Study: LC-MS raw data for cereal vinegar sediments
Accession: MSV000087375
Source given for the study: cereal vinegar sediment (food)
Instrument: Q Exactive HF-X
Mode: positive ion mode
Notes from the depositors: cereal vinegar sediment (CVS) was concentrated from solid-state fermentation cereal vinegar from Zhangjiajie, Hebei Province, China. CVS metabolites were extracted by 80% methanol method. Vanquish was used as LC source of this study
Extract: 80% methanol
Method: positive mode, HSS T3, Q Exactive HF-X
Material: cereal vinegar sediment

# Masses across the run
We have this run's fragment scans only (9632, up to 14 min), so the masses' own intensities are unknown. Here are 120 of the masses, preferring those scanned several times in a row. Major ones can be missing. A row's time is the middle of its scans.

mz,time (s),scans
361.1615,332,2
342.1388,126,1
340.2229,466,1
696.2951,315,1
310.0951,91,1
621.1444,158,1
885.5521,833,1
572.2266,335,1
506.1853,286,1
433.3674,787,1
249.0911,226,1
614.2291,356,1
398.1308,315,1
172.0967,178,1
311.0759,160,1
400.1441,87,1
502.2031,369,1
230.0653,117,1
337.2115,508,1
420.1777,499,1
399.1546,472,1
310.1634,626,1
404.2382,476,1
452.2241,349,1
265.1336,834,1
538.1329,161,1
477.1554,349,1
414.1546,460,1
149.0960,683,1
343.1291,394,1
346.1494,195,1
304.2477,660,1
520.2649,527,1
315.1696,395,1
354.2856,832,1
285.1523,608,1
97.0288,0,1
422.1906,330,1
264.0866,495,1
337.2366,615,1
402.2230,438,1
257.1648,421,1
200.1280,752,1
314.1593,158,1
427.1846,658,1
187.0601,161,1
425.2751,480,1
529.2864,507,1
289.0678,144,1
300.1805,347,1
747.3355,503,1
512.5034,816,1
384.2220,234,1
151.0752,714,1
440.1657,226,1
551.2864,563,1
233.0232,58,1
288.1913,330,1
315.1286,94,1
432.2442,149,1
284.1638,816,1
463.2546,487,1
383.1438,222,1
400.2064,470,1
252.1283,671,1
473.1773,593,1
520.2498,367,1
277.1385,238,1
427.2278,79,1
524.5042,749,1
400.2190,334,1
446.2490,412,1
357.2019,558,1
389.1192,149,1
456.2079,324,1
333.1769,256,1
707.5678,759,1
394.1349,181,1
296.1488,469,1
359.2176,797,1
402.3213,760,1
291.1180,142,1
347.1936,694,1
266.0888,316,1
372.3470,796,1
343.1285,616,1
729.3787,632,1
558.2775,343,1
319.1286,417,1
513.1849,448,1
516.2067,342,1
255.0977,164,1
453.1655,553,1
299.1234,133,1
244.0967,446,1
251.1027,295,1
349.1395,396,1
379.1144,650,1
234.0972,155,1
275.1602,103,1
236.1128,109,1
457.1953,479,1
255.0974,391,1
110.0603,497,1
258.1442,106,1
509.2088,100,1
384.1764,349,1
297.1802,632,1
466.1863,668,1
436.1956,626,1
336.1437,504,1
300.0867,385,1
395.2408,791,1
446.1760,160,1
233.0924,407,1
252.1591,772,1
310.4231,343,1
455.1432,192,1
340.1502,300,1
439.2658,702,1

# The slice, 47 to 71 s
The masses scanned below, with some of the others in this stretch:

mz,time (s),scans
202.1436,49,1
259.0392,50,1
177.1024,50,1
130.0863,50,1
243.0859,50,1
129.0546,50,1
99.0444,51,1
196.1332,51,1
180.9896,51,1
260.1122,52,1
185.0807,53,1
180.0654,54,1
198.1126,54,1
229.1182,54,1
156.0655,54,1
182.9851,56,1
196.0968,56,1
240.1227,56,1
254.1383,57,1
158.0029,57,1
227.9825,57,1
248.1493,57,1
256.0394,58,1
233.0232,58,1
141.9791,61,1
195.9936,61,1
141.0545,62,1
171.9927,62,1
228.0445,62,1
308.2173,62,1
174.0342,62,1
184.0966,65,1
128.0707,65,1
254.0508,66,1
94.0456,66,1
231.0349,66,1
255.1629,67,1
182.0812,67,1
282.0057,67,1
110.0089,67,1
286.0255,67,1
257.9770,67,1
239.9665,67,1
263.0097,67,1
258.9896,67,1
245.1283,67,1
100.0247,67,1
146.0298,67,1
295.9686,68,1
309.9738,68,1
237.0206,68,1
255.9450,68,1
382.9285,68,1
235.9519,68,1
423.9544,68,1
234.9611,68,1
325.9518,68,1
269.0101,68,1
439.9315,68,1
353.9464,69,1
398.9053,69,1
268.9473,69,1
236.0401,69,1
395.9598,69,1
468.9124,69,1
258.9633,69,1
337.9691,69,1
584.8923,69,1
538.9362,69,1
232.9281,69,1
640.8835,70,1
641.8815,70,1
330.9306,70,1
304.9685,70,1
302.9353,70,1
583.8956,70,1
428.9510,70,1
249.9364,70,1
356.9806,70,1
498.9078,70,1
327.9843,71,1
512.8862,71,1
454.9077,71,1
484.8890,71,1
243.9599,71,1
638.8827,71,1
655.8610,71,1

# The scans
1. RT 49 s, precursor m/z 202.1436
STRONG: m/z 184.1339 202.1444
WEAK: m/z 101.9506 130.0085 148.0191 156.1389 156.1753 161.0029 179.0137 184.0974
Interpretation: C10H20NO3+; most likely C10H19NO3 as [M+H]+. No structure assigned. (p = 0.95).
Peak assignments: 202.1444 C10H20NO3+ precursor; 184.1339 C10H18NO2+ (loss of H2O); 156.1389 C9H18NO+ (loss of CH2O2)

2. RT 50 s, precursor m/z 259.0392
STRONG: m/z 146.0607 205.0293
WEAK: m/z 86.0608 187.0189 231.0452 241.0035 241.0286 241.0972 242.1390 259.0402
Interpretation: Reads as metal adduct ion. (p = 0.61)

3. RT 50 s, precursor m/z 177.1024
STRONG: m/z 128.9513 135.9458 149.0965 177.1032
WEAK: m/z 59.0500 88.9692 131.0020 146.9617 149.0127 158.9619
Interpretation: Best ion formula, uncertain: C10H13N2O+. Possibly formed in the source.

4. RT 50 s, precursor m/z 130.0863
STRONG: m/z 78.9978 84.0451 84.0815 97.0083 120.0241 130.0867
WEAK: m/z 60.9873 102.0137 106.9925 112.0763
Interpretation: The ion is C6H12NO2+. Much of the strong signal is not assigned to this ion.

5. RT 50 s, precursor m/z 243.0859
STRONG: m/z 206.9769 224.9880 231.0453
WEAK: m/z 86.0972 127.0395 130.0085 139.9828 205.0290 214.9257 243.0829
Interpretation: Low-mass fragments fit 127.0395 C6H7O3+. No formula scored well. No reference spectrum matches.

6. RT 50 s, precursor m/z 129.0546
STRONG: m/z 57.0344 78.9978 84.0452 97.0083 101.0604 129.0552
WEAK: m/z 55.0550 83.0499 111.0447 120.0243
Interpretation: Losses from the precursor: H2O to 111.0447, CO to 101.0604, CH2O2 to 83.0499, C2H2O3 to 55.0550. Low-mass fragments fit 111.0447 C6H7O2+, 101.0604 C5H9O2+, 84.0452 C4H6NO+, 83.0499 C5H7O+. No formula scored well. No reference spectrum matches.

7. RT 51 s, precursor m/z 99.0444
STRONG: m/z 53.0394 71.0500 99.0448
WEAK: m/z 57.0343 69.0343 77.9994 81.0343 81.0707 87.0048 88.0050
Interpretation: The ion is C5H7O2+. (p = 1.00).
Peak assignments: 99.0448 C5H7O2+ precursor; 81.0343 C5H5O+ (loss of H2O); 71.0500 C4H7O+ (loss of CO); 69.0343 C4H5O+ (loss of CH2O); 57.0343 C3H5O+ (loss of C2H2O); 53.0394 C4H5+ (loss of CH2O2)

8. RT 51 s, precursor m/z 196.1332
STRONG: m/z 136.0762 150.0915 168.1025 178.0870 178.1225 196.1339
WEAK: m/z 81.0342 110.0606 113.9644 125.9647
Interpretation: The ion is C11H18NO2+. (p = 1.00).
Peak assignments: 196.1339 C11H18NO2+ precursor; 178.1225 C11H16NO+ (loss of H2O); 168.1025 C9H14NO2+ (loss of C2H4); 150.0915 C9H12NO+ (loss of C2H6O); 136.0762 C8H10NO+ (loss of C3H8O); 110.0606 C6H8NO+ (loss of C5H10O); 81.0342 C5H5O+

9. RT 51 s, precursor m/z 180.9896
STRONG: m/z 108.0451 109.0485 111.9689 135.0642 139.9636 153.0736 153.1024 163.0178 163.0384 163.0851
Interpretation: No formula scored well. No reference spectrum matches.

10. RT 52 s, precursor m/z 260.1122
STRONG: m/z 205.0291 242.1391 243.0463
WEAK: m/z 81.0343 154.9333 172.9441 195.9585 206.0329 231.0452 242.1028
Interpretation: Losses from the precursor: H2O to 242.1028. Low-mass fragments fit 81.0343 C5H5O+. No formula scored well. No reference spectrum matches.

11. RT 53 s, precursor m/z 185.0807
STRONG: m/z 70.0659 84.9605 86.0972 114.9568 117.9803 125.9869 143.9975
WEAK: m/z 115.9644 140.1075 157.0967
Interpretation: No formula scored well. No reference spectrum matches.

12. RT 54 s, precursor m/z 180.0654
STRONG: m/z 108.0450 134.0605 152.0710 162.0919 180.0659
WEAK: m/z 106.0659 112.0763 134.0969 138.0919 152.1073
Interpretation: The ion is C9H10NO3+. (p = 1.00).
Chance of each structure: alapyridaine, CC(C(=O)[O-])[n+]1cc(O)ccc1CO as [M+H-H2O]+ (0.04); 2-[2-formyl-5-(hydroxymethyl)pyrrol-1-yl]propanoic acid, CC(C(=O)O)n1c(C=O)ccc1CO as [M+H-H2O]+ (in silico) (0.04); CC1C(=O)OCc2ccc(C=O)n21 as [M+H]+ (0.03); none of these (0.89)
Peak assignments: 180.0659 C9H10NO3+ precursor; 152.0710 C8H10NO2+ (loss of CO); 134.0605 C8H8NO+ (loss of CH2O2); 108.0450 C6H6NO+ (loss of C3H4O2); 106.0659 C7H8N+ (loss of C2H2O3)

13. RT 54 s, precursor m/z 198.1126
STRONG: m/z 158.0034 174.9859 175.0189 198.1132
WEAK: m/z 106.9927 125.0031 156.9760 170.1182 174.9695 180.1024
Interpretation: Best ion formula, uncertain: C10H16NO3+.

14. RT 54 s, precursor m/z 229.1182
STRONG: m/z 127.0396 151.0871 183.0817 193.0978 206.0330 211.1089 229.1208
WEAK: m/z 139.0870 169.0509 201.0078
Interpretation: Best ion formula, uncertain: C10H17N2O4+. (p = 0.72).
Peak assignments: 229.1208 C10H17N2O4+ precursor; 211.1089 C10H15N2O3+ (loss of H2O); 193.0978 C10H13N2O2+ (loss of 2 H2O); 169.0509 C8H9O4+ (loss of C2H8N2); 151.0871 C8H11N2O+ (loss of C2H6O3); 139.0870 C7H11N2O+ (loss of C3H6O3); 127.0396 C6H7O3+

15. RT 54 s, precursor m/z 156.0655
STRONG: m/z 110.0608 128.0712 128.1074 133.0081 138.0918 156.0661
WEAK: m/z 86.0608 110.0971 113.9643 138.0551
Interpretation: C7H10NO3+; most likely C7H9NO3 as [M+H]+. No structure assigned.

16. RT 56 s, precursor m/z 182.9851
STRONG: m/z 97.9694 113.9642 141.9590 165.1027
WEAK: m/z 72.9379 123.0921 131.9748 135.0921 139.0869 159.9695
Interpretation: Reads as inorganic or metal-containing ion. A better scan would help confirm this. (p = 0.78)

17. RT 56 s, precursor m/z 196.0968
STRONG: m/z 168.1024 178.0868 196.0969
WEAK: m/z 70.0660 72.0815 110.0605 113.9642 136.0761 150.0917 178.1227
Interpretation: The ion is C10H14NO3+. (p = 0.99).
Peak assignments: 196.0969 C10H14NO3+ precursor; 178.0868 C10H12NO2+ (loss of H2O); 168.1024 C9H14NO2+ (loss of CO); 150.0917 C9H12NO+ (loss of CH2O2); 136.0761 C8H10NO+ (loss of C2H4O2); 110.0605 C6H8NO+ (loss of C4H6O2); 72.0815 C4H10N+; 70.0660 C4H8N+

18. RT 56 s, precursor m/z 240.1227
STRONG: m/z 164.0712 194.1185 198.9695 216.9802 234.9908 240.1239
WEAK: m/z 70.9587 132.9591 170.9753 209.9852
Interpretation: Losses from the precursor: CH2O2 to 194.1185. No formula scored well. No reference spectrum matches.

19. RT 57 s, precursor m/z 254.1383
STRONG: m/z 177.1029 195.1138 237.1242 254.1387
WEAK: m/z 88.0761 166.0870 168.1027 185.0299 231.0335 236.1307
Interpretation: Best ion formula, uncertain: C13H20NO4+. The call may need more than this one scan.

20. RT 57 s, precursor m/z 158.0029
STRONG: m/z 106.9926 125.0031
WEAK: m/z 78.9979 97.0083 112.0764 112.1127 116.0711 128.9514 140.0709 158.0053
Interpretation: No formula scored well. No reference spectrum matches.

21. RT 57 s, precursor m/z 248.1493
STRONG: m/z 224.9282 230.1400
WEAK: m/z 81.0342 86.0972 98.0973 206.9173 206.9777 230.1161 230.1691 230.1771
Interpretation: Losses from the precursor: H2O to 230.1400. Low-mass fragments fit 98.0973 C6H12N+, 86.0972 C5H12N+. No formula scored well. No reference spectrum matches.

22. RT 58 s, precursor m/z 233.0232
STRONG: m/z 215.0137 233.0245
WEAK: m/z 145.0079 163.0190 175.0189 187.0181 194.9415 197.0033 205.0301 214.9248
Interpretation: Losses from the precursor: H2O to 215.0137, CH2O2 to 187.0181. No formula scored well. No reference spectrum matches.

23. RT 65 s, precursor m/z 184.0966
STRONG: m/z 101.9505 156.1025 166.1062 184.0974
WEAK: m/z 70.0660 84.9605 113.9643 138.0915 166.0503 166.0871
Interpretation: Best ion formula, uncertain: C9H14NO3+.

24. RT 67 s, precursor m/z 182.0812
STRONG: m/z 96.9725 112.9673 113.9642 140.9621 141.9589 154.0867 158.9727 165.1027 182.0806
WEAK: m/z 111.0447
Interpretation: Best ion formula, uncertain: C9H12NO3+. Much of the strong signal is not assigned to this ion.

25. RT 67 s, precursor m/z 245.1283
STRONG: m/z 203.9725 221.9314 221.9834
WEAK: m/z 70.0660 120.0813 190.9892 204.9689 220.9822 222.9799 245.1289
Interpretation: Best ion formula, uncertain: C14H17N2O2+. Much of the strong signal is not assigned to this ion.

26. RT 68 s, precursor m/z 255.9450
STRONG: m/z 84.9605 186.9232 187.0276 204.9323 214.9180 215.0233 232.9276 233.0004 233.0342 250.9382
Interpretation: No formula scored well. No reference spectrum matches.

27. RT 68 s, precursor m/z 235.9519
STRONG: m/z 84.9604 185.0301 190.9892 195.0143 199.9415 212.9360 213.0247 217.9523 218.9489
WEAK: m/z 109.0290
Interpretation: No formula scored well. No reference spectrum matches.

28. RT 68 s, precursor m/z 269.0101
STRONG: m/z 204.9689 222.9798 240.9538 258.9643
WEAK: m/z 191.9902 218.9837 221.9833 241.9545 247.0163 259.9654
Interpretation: Reads as inorganic or metal-containing ion. (p = 0.80)

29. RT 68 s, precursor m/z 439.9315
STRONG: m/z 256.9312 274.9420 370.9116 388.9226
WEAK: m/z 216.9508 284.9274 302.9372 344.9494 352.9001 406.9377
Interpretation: Reads as inorganic or metal-containing ion. (p = 0.80)

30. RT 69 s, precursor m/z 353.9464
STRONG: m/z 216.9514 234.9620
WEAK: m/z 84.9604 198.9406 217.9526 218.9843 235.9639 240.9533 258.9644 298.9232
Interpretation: Reads as inorganic or metal-containing ion. (p = 0.80)

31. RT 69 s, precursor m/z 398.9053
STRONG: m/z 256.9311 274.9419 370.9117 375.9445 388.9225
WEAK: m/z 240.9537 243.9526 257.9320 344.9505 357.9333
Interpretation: Reads as inorganic or metal-containing ion. (p = 0.80)

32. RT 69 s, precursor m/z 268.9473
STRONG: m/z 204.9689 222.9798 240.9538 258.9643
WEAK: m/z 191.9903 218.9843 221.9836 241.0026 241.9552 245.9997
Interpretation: Reads as inorganic or metal-containing ion. (p = 0.80)

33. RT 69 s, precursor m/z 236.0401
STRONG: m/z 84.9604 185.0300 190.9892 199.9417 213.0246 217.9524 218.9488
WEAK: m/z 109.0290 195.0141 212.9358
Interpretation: Low-mass fragments fit 109.0290 C6H5O2+. No formula scored well. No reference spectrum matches.

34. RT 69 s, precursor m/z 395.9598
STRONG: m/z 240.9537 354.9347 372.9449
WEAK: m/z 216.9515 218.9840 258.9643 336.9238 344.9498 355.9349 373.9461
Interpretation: Reads as inorganic or metal-containing ion. (p = 0.80)

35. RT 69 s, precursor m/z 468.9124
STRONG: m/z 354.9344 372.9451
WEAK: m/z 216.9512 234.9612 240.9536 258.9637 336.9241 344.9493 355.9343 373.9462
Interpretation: Reads as inorganic or metal-containing ion. (p = 0.80)

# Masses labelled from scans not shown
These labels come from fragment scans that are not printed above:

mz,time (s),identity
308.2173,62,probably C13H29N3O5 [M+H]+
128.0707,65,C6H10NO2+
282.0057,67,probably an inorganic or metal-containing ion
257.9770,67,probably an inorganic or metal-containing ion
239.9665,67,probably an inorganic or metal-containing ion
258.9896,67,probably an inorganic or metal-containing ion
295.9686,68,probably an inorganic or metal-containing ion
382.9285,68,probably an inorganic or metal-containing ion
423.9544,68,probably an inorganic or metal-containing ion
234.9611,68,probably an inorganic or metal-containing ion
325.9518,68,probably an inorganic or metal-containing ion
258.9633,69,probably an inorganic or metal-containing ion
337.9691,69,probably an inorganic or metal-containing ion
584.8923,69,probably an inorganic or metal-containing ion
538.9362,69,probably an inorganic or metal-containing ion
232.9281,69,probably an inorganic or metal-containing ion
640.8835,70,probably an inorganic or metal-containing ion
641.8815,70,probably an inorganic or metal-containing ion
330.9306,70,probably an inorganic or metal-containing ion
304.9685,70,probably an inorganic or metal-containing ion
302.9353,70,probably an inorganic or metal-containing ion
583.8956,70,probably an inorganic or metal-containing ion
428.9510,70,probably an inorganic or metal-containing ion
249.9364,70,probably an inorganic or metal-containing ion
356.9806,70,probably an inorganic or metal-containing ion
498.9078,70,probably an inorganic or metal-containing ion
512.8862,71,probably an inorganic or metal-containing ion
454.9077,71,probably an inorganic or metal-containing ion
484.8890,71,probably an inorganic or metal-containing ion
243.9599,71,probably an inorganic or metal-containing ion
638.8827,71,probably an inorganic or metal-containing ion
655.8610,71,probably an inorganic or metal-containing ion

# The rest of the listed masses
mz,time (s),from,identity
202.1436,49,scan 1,probably C10H19NO3 [M+H]+
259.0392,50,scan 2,probably a metal adduct ion
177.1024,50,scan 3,tentatively C10H13N2O+
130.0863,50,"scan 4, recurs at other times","probably C6H12NO2+ (the spectrum may be mixed) (perhaps background, or a peak's tail)"
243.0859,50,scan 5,no label
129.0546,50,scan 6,no label
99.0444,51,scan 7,C5H7O2+
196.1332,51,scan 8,C11H18NO2+
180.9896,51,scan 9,no label
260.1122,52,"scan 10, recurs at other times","no label (perhaps background, or a peak's tail)"
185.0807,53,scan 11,no label
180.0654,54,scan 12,C9H10NO3+
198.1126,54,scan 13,tentatively C10H16NO3+
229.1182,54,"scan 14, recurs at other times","tentatively C10H17N2O4+ (perhaps background, or a peak's tail)"
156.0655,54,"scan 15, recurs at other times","probably C7H9NO3 [M+H]+ (perhaps background, or a peak's tail)"
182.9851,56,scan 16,probably an inorganic or metal-containing ion
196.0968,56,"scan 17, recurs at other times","C10H14NO3+ (perhaps background, or a peak's tail)"
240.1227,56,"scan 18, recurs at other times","no label (perhaps background, or a peak's tail)"
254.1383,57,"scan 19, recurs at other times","tentatively C13H20NO4+ (perhaps background, or a peak's tail)"
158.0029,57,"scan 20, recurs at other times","no label (perhaps background, or a peak's tail)"
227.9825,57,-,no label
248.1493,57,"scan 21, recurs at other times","no label (perhaps background, or a peak's tail)"
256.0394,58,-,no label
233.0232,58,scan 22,no label
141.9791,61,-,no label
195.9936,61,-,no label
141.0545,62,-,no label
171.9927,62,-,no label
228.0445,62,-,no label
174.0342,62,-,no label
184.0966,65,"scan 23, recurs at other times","tentatively C9H14NO3+ (perhaps background, or a peak's tail)"
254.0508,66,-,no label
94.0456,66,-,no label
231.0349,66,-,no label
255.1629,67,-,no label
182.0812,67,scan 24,tentatively C9H12NO3+ (the spectrum may be mixed)
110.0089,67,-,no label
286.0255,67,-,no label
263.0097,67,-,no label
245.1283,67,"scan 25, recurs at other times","tentatively C14H17N2O2+ (the spectrum may be mixed) (perhaps background, or a peak's tail)"
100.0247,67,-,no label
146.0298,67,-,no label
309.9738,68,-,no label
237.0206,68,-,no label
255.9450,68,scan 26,no label
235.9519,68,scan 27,no label
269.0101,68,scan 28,probably an inorganic or metal-containing ion
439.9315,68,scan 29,probably an inorganic or metal-containing ion
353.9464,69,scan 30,probably an inorganic or metal-containing ion
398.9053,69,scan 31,probably an inorganic or metal-containing ion
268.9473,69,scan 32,probably an inorganic or metal-containing ion
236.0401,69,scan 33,no label
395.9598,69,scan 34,probably an inorganic or metal-containing ion
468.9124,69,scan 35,probably an inorganic or metal-containing ion
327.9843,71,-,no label